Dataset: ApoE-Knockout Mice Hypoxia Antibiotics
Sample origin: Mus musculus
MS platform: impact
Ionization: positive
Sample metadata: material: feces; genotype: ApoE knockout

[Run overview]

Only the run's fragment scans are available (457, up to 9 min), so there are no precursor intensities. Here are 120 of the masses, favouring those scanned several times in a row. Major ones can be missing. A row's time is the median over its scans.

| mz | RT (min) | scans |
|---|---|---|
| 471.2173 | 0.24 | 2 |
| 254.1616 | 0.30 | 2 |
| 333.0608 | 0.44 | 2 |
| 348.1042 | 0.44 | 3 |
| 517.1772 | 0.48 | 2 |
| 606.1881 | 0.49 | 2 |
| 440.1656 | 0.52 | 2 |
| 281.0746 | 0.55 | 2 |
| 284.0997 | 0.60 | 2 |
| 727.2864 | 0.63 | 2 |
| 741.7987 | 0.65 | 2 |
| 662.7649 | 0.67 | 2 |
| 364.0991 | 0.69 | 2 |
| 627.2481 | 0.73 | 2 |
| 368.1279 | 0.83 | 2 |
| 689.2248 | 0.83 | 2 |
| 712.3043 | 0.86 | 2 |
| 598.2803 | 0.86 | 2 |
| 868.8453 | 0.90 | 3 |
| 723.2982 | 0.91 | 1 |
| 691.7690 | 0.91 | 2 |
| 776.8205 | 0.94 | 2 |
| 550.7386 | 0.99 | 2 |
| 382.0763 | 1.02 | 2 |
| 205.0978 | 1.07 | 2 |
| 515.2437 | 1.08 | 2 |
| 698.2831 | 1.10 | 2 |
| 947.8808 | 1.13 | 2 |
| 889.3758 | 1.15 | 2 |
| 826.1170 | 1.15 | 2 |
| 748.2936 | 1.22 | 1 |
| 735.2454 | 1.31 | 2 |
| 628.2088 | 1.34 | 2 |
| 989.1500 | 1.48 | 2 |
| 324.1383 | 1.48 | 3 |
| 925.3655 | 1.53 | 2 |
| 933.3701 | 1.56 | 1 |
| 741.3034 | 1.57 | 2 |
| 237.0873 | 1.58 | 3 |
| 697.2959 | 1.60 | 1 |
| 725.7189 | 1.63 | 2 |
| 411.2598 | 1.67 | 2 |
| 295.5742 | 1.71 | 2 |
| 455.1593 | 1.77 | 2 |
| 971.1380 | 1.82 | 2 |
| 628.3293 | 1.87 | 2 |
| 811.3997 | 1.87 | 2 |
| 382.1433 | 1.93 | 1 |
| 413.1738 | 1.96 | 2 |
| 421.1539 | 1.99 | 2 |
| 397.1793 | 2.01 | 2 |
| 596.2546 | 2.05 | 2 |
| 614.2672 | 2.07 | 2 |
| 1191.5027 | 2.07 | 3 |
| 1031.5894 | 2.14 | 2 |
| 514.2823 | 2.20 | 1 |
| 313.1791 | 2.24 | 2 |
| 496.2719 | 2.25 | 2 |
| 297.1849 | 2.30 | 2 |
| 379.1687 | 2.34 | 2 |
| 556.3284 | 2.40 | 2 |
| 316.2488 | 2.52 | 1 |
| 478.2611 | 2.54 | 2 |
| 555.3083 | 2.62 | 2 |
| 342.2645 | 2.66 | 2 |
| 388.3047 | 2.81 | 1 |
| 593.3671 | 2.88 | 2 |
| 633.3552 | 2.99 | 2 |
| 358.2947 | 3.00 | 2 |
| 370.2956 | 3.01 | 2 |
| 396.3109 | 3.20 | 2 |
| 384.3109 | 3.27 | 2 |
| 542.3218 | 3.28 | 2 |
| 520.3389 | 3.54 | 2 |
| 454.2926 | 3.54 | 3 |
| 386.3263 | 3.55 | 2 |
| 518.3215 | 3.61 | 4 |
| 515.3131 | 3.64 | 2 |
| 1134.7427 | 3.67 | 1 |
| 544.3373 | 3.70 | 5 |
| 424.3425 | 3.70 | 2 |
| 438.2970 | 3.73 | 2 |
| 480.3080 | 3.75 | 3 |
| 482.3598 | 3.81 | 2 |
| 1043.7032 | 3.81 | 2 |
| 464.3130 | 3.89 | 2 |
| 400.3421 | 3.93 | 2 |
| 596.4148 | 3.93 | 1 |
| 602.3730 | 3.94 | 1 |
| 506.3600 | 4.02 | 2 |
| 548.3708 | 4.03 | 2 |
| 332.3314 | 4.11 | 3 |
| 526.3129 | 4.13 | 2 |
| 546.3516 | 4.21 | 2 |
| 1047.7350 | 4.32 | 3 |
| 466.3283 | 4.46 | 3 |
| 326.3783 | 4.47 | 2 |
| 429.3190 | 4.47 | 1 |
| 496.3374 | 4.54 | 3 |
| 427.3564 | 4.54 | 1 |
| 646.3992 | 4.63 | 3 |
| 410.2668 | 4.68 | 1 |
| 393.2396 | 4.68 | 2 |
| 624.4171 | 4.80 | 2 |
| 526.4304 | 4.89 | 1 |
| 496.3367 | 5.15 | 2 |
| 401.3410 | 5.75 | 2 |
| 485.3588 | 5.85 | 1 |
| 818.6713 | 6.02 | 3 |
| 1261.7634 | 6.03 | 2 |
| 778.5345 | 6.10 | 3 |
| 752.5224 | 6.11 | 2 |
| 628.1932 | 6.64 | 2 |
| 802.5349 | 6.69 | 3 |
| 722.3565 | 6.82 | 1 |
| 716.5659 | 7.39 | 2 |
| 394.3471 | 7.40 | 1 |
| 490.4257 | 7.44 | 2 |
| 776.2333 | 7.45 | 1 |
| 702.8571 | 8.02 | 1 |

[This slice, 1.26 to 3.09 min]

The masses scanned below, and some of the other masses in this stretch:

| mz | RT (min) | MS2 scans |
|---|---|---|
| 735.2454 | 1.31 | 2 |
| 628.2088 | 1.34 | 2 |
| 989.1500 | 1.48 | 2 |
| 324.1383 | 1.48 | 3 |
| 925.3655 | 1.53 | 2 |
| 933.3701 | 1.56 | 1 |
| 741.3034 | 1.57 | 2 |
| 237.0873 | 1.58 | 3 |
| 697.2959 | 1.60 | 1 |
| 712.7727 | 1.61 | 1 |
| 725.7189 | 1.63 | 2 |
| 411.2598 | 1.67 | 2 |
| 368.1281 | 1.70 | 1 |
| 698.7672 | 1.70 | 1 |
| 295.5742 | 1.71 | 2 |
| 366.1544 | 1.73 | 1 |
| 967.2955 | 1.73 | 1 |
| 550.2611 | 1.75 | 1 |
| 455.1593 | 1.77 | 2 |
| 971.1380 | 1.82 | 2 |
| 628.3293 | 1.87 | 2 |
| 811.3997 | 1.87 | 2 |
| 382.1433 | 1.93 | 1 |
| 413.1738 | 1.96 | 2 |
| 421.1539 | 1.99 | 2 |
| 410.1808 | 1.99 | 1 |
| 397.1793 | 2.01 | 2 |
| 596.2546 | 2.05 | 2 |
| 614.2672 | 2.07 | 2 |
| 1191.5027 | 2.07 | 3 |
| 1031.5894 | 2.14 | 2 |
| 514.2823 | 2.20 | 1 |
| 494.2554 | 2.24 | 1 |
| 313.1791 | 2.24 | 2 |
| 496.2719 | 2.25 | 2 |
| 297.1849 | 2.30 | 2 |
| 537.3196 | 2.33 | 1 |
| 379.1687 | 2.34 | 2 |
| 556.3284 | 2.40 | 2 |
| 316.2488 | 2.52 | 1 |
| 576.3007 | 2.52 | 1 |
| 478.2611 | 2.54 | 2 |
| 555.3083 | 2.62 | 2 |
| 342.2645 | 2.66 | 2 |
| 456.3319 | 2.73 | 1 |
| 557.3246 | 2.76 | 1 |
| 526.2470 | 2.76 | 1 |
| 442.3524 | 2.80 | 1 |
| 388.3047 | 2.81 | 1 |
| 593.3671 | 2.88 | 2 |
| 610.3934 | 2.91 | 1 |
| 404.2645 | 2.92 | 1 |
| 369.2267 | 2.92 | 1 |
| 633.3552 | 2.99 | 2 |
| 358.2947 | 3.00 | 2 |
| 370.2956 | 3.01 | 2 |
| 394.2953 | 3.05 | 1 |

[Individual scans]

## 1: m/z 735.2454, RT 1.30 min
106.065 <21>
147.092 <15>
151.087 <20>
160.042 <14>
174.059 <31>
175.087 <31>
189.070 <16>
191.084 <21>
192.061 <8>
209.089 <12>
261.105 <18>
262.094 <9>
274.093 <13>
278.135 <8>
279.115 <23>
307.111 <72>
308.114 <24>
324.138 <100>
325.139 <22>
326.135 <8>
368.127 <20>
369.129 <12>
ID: Best ion formula, uncertain: C32H43N6O10S2+.
Peaks:
  m/z 192.061 C5H10N3O5+
  m/z 175.087 C10H11N2O+
  m/z 174.059 C7H12NO2S+
  m/z 151.087 C8H11N2O+
  m/z 147.092 C9H11N2+
  m/z 106.065 C7H8N+

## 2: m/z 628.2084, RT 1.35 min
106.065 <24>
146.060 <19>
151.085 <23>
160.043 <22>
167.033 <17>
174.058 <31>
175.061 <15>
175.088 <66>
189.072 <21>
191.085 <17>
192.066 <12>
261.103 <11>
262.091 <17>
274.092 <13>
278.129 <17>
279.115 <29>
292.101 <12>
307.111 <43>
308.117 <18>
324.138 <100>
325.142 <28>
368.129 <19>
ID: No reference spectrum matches. Formula: undetermined. Small ions: 106.065 C7H8N+.

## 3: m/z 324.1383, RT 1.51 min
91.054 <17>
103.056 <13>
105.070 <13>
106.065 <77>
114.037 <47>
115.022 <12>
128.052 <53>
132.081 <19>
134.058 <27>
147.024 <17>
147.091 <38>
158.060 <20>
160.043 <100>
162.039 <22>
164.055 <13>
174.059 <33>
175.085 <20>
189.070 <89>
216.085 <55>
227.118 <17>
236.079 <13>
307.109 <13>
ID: Likely CC1(C)SC(CNC(=O)C(N)c2ccccc2)NC1C(=O)O (C15H21N3O3S, [M+H]+).
Peaks:
  m/z 307.109 C15H19N2O3S+ (loss of NH3)
  m/z 227.118 C14H15N2O+
  m/z 216.085 C13H14NS+
  m/z 189.070 C7H13N2O2S+ from *NCC1NC(C(=O)O)C(C)(C)S1
  m/z 174.059 C7H12NO2S+ from *CC1NC(C(=O)O)C(C)(C)S1
  m/z 160.043 C6H10NO2S+ from *C1NC(C(=O)O)C(C)(C)S1
  m/z 158.060 C10H8NO+
  m/z 147.091 C9H11N2+
  m/z 132.081 C9H10N+
  m/z 115.022 C5H7OS+
  m/z 114.037 C5H8NS+
  m/z 106.065 C7H8N+ from *C(N)c1ccccc1
  m/z 105.070 C8H9+
  m/z 91.054 C7H7+ benzyl/tropylium
Chance of each structure for C15H21N3O3S [M+H]+:
  CC1(C)SC(CNC(=O)C(N)c2ccccc2)NC1C(=O)O 0.77
  something else 0.23

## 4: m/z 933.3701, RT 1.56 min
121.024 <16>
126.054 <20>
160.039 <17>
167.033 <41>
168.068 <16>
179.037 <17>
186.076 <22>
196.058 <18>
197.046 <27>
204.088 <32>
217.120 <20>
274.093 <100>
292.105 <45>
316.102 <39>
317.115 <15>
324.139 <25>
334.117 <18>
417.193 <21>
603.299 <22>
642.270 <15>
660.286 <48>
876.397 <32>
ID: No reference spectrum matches. Formula: undetermined.

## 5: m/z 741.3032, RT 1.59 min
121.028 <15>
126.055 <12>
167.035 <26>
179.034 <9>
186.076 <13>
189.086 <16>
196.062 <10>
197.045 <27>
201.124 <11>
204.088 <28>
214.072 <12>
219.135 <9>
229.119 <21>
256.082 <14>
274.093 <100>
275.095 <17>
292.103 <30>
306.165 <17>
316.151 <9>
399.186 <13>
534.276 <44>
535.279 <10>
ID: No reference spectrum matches. Formula: undetermined.

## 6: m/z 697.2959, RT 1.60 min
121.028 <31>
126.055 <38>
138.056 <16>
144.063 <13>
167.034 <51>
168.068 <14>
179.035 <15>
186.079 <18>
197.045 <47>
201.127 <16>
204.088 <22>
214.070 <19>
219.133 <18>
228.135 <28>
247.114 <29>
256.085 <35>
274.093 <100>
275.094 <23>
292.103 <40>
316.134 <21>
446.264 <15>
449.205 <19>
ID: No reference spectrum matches. Formula: undetermined.

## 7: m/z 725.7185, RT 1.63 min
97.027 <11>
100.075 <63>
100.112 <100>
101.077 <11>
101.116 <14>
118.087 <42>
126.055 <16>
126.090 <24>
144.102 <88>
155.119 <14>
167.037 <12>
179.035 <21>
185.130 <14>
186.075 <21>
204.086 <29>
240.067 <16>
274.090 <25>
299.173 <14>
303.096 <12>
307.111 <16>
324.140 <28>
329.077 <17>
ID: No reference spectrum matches. Formula: undetermined. Small ions: 126.055 C6H8NO2+, 118.087 C5H12NO2+, 100.112 C6H14N+.

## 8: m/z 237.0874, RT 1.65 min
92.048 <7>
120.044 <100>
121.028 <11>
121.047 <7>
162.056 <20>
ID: Likely 2-[(4-acetamidobenzoyl)amino]acetic acid, CC(=O)Nc1ccc(C(=O)NCC(=O)O)cc1 (C11H12N2O4, [M+H]+).
Peaks:
  m/z 162.056 C9H8NO2+ from *C(=O)c1ccc(NC(C)=O)cc1
  m/z 121.028 C7H5O2+
  m/z 120.044 C7H6NO+
Chance of each structure for C11H12N2O4 [M+H]+:
  2-[(4-acetamidobenzoyl)amino]acetic acid, CC(=O)Nc1ccc(C(=O)NCC(=O)O)cc1 0.75
  something else 0.25

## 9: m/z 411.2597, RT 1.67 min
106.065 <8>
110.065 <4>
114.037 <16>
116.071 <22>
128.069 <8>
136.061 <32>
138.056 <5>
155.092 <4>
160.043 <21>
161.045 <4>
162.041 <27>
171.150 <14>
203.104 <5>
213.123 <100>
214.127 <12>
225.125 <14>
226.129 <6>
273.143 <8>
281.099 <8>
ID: [M+H]+ of C20H34N4O5; probably CC(C)C(N)C(=O)NC(C(=O)N1CCCC1C(=O)N1CCCC1C(=O)O)C(C)C or a near isomer.
Peaks:
  m/z 273.143 C12H21N2O5+
  m/z 225.125 C11H17N2O3+
  m/z 213.123 C10H17N2O3+
  m/z 171.150 C9H19N2O+
  m/z 162.041 C5H8NO5+
  m/z 138.056 C7H8NO2+
  m/z 136.061 C4H10NO4+
  m/z 116.071 C5H10NO2+
  m/z 106.065 C7H8N+

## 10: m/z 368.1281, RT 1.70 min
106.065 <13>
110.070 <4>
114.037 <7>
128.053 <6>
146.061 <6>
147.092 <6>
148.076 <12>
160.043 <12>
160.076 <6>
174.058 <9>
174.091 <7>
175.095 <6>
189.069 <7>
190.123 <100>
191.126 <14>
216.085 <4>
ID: Best ion formula, uncertain: C16H22N3O5S+.
Peaks:
  m/z 216.085 C13H14NS+
  m/z 190.123 C12H16NO+
  m/z 174.091 C11H12NO+
  m/z 174.058 C7H12NO2S+
  m/z 160.076 C10H10NO+
  m/z 160.043 C6H10NO2S+
  m/z 148.076 C9H10NO+
  m/z 147.092 C9H11N2+
  m/z 146.061 C9H8NO+
  m/z 128.053 C6H10NS+
  m/z 114.037 C5H8NS+
  m/z 110.070 C5H8N3+
  m/z 106.065 C7H8N+
Chance of each structure for C16H21N3O5S [M+H]+:
  CC1(C)SC(C(NC(=O)C(N)c2ccccc2)C(=O)O)NC1C(=O)O 0.39
  CC1(C)SC(C(NC(=O)C(N)c2ccccc2)C2OO2)NC1C(=O)O 0.03
  CC(C)(S)C(N=CC(NC(=O)C(N)c1ccccc1)C(=O)O)C(=O)O (in silico) 0.03
  something else 0.55

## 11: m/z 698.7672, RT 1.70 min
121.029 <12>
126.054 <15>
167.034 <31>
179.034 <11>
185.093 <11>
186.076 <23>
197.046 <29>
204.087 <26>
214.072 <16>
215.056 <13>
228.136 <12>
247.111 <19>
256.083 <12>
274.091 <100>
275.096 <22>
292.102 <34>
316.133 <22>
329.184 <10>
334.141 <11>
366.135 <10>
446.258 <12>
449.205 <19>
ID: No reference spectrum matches. Formula: undetermined.

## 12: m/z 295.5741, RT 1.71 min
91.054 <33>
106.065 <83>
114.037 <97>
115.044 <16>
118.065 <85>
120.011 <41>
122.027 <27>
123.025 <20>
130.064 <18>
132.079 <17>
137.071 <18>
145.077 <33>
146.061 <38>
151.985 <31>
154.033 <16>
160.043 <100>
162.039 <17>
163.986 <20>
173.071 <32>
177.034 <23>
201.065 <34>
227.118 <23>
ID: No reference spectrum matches. Formula: undetermined. Small ions: 91.054 C7H7+. Often a marker: 91.054 (benzyl or tropylium); isomers are possible.

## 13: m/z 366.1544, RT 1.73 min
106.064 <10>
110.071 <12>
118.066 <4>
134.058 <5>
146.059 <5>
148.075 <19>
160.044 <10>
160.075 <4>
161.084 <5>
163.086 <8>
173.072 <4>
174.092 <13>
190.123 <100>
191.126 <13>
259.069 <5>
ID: Best ion formula, uncertain: C18H24NO7+.
Peaks:
  m/z 190.123 C12H16NO+
  m/z 174.092 C11H12NO+
  m/z 160.075 C10H10NO+
  m/z 148.075 C9H10NO+
  m/z 118.066 C8H8N+
  m/z 106.064 C7H8N+
Chance of each structure for C18H23NO7 [M+H]+:
  CC(C)CC1=CC2C(OC(=O)C3OC(O)(CO)C(O)C3O)=CN=C2C=C1 0.11
  something else 0.89

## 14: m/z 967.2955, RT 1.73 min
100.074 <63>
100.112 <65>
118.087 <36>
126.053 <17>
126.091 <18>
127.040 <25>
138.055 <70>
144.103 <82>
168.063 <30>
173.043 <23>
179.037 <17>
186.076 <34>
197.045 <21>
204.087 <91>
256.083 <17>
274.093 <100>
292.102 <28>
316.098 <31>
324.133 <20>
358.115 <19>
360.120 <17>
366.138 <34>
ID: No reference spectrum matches. Formula: undetermined. Small ions: 118.087 C5H12NO2+, 100.112 C6H14N+.

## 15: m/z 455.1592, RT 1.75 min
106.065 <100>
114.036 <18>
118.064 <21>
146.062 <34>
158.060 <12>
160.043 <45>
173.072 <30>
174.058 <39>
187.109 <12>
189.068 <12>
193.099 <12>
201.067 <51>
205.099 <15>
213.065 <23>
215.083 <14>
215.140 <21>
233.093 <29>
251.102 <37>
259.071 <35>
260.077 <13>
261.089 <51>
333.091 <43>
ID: C19H27N4O7S+; most likely C19H26N4O7S as [M+H]+. No structure assigned.
Peaks:
  m/z 333.091 C16H17N2O4S+
  m/z 261.089 C13H13N2O4+
  m/z 251.102 C12H15N2O4+
  m/z 233.093 C12H13N2O3+
  m/z 215.140 C10H19N2O3+
  m/z 215.083 C12H11N2O2+
  m/z 205.099 C11H13N2O2+
  m/z 201.067 C11H9N2O2+
  m/z 174.058 C7H12NO2S+
  m/z 173.072 C10H9N2O+
  m/z 160.043 C6H10NO2S+
  m/z 158.060 C10H8NO+
  m/z 118.064 C8H8N+
  m/z 106.065 C7H8N+
Chance of each structure for C19H26N4O7S [M+H]+:
  CC1(C)SC(C(NC(=O)C(N)c2ccccc2)C(=O)NC(CO)C(=O)O)NC1C(=O)O (in silico) 0.15
  something else 0.85

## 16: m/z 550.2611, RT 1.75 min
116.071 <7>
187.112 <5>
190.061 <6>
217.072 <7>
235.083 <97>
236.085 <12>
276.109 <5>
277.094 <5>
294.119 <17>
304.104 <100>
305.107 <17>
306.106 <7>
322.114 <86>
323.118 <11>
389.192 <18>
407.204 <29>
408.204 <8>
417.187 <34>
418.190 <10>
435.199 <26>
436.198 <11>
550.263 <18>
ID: C24H36N7O8+; most likely C24H35N7O8 as [M+H]+. No structure assigned. A better scan would help confirm this.
Peaks:
  m/z 550.263 C24H36N7O8+ precursor
  m/z 435.199 C19H27N6O6+
  m/z 417.187 C19H25N6O5+
  m/z 407.204 C18H27N6O5+
  m/z 322.114 C13H16N5O5+
  m/z 306.106 C9H16N5O7+
  m/z 277.094 C12H13N4O4+
  m/z 190.061 C9H8N3O2+
  m/z 187.112 C13H15O+
  m/z 116.071 C5H10NO2+

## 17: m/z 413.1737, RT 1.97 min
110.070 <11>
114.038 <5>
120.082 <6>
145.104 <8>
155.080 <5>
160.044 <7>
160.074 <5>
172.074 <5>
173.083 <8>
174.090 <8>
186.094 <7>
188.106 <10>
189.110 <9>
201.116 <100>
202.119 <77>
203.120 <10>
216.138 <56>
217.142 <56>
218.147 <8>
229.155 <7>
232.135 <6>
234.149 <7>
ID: Best ion formula, uncertain: C19H29N2O6S+. A better scan would help confirm this.
Peaks:
  m/z 234.149 C14H20NO2+
  m/z 232.135 C14H18NO2+
  m/z 229.155 C11H21N2O3+
  m/z 216.138 C14H18NO+
  m/z 201.116 C13H15NO+•
  m/z 188.106 C12H14NO+
  m/z 160.044 C6H10NO2S+
  m/z 145.104 C8H17S+

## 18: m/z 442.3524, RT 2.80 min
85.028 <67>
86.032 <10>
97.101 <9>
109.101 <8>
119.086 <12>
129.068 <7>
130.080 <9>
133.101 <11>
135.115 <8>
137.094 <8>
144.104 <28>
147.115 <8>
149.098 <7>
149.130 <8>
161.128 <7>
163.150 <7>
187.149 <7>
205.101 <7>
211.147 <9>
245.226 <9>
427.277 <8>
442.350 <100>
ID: Best ion formula, uncertain: C25H48NO5+.

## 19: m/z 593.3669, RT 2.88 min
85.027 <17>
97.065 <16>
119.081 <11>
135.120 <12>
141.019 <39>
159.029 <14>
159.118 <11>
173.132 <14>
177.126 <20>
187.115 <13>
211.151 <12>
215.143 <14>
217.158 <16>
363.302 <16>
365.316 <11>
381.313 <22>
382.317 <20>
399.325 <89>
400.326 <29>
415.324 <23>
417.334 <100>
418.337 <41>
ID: The ion is C33H53O9+. A better scan would help confirm this.

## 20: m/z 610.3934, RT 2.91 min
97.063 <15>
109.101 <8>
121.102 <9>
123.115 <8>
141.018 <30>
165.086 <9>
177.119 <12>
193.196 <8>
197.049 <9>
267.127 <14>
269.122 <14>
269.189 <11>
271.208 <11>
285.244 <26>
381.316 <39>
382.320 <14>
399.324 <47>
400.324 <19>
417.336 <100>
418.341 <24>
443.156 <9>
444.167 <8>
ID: Best ion formula, uncertain: C33H56NO9+.
Peaks:
  m/z 417.336 C27H45O3+
  m/z 399.324 C27H43O2+
  m/z 381.316 C27H41O+
  m/z 285.244 C17H33O3+
  m/z 269.189 C19H25O+
  m/z 269.122 C10H21O8+
  m/z 267.127 C17H17NO2+•
  m/z 193.196 C14H25+
  m/z 141.018 C6H5O4+
  m/z 121.102 C9H13+
  m/z 109.101 C8H13+

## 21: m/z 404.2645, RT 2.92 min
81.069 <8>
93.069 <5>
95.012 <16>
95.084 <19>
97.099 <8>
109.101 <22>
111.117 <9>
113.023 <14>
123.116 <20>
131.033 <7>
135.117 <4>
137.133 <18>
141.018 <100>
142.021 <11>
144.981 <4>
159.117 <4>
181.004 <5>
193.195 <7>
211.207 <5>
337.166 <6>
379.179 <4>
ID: C20H38NO7+; most likely C20H34O7 as [M+NH4]+. No structure assigned. A better scan would help confirm this.
Peaks:
  m/z 211.207 C14H27O+
  m/z 193.195 C14H25+
  m/z 159.117 C12H15+
  m/z 141.018 C6H5O4+
  m/z 137.133 C10H17+
  m/z 135.117 C10H15+
  m/z 131.033 C5H7O4+
  m/z 123.116 C9H15+
  m/z 113.023 C5H5O3+
  m/z 111.117 C8H15+
  m/z 109.101 C8H13+
  m/z 95.012 C5H3O2+
  m/z 93.069 C7H9+
  m/z 81.069 C6H9+
Chance of each structure for C20H34O7 [M+NH4]+:
  CCCCCCCCCCCCCC(=O)OCC(O)C1OC(=O)C(O)=C1O 0.29
  CCCCCCCCCCCCOC1=C(O)C(C(O)COC(C)=O)OC1=O 0.04
  something else 0.67

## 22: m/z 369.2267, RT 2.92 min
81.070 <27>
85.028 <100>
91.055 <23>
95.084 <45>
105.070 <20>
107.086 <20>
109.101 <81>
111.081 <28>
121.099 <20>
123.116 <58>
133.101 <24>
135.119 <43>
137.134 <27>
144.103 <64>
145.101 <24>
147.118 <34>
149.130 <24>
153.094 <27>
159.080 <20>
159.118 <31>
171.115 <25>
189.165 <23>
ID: C20H33O6+; most likely C20H32O6 as [M+H]+. No structure assigned.
Peaks:
  m/z 159.118 C12H15+
  m/z 159.080 C11H11O+
  m/z 147.118 C11H15+
  m/z 145.101 C11H13+
  m/z 137.134 C10H17+
  m/z 133.101 C10H13+
  m/z 123.116 C9H15+
  m/z 111.081 C7H11O+
  m/z 109.101 C8H13+
  m/z 107.086 C8H11+
  m/z 105.070 C8H9+
  m/z 91.055 C7H7+
  m/z 85.028 C4H5O2+
  m/z 81.070 C6H9+

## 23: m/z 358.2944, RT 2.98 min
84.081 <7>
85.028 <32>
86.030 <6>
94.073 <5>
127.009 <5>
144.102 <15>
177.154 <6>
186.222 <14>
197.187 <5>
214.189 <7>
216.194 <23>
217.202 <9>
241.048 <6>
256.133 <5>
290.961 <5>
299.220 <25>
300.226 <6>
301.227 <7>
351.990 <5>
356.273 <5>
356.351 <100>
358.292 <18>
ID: Best ion formula, uncertain: C20H40NO4+. A better scan would help confirm this.

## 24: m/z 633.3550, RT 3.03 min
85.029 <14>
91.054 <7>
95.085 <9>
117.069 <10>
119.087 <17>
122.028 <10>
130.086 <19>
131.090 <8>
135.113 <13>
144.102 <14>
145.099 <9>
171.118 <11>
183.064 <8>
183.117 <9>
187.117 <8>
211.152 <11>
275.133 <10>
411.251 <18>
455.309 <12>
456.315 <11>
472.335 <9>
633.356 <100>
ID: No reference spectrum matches. Formula: undetermined. Small ions: 91.054 C7H7+, 85.029 C4H5O2+. Often a marker: 91.054 (benzyl or tropylium); isomers are possible.

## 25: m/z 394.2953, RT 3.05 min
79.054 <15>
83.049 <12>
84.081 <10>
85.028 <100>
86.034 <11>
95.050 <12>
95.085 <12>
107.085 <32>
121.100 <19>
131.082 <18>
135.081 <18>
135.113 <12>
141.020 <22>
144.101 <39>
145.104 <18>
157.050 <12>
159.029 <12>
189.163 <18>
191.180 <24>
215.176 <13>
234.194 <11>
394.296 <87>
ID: Best ion formula, uncertain: C23H40NO4+.
Peaks:
  m/z 191.180 C14H23+
  m/z 189.163 C14H21+
  m/z 157.050 C7H9O4+
  m/z 144.101 C7H14NO2+
  m/z 135.081 C9H11O+
  m/z 121.100 C9H13+
  m/z 107.085 C8H11+
  m/z 95.085 C7H11+
  m/z 85.028 C4H5O2+
  m/z 84.081 C5H10N+
  m/z 83.049 C5H7O+
  m/z 79.054 C6H7+

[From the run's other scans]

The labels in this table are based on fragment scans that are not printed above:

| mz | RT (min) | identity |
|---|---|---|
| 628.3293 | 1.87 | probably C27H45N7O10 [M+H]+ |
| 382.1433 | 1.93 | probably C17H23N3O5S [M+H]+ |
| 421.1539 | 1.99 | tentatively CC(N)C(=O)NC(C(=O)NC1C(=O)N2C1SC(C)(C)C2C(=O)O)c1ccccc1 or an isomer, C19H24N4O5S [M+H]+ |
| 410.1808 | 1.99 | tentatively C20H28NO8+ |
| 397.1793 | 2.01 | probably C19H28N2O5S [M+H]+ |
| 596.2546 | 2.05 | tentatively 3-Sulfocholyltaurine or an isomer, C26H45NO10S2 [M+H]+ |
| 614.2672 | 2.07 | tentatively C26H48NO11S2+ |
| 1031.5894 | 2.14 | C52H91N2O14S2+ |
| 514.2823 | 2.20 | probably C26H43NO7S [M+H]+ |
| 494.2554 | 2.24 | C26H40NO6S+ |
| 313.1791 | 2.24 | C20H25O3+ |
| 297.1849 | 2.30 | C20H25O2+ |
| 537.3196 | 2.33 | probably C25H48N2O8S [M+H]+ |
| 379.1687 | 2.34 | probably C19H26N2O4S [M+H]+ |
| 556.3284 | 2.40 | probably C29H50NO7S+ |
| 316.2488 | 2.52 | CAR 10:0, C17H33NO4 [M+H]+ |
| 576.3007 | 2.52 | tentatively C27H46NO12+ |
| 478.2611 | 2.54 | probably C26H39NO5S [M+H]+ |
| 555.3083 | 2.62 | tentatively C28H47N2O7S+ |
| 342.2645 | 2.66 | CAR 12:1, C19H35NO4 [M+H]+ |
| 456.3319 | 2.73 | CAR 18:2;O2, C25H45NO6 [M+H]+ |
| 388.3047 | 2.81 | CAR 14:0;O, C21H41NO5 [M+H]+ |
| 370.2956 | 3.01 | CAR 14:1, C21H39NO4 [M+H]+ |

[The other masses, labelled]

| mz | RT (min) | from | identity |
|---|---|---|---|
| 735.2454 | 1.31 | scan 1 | tentatively C32H43N6O10S2+ |
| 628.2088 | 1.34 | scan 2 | no label |
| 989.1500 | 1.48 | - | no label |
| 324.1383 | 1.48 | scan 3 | likely CC1(C)SC(CNC(=O)C(N)c2ccccc2)NC1C(=O)O, C15H21N3O3S [M+H]+ |
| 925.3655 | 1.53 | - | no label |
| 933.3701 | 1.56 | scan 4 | no label |
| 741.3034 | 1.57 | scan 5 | no label |
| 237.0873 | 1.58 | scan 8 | likely 2-[(4-acetamidobenzoyl)amino]acetic acid, C11H12N2O4 [M+H]+ |
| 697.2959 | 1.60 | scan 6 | no label |
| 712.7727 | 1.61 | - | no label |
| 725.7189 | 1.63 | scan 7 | no label |
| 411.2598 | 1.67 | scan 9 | likely CC(C)C(N)C(=O)NC(C(=O)N1CCCC1C(=O)N1CCCC1C(=O)O)C(C)C or an isomer, C20H34N4O5 [M+H]+ |
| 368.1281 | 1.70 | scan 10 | tentatively C16H22N3O5S+ |
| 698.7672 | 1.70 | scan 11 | no label |
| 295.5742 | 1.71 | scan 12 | no label |
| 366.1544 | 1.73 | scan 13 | tentatively C18H24NO7+ |
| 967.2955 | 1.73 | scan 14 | no label |
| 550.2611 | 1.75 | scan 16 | probably C24H35N7O8 [M+H]+ |
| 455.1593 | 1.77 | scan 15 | probably C19H26N4O7S [M+H]+ |
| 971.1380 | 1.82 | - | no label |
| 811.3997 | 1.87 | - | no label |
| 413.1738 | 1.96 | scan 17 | tentatively C19H29N2O6S+ |
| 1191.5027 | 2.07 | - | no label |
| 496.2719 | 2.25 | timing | probably [M+H-H2O]+ of the molecule that gives 514.2823 (C26H43NO7S) |
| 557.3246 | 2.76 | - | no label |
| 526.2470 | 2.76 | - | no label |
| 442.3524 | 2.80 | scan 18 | tentatively C25H48NO5+ |
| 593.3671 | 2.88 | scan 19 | probably C33H53O9+ |
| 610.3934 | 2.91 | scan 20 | tentatively C33H56NO9+ |
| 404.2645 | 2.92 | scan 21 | probably C20H34O7 [M+NH4]+ |
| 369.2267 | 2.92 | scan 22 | probably C20H32O6 [M+H]+ |
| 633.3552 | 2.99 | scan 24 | no label |
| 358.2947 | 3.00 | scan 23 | tentatively C20H40NO4+ |
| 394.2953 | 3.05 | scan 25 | tentatively C23H40NO4+ |

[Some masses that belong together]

- At 2.20 min, 2 masses probably come from one molecule, C26H43NO7S: 514.2823 [M+H]+ and 496.2719 [M+H-H2O]+.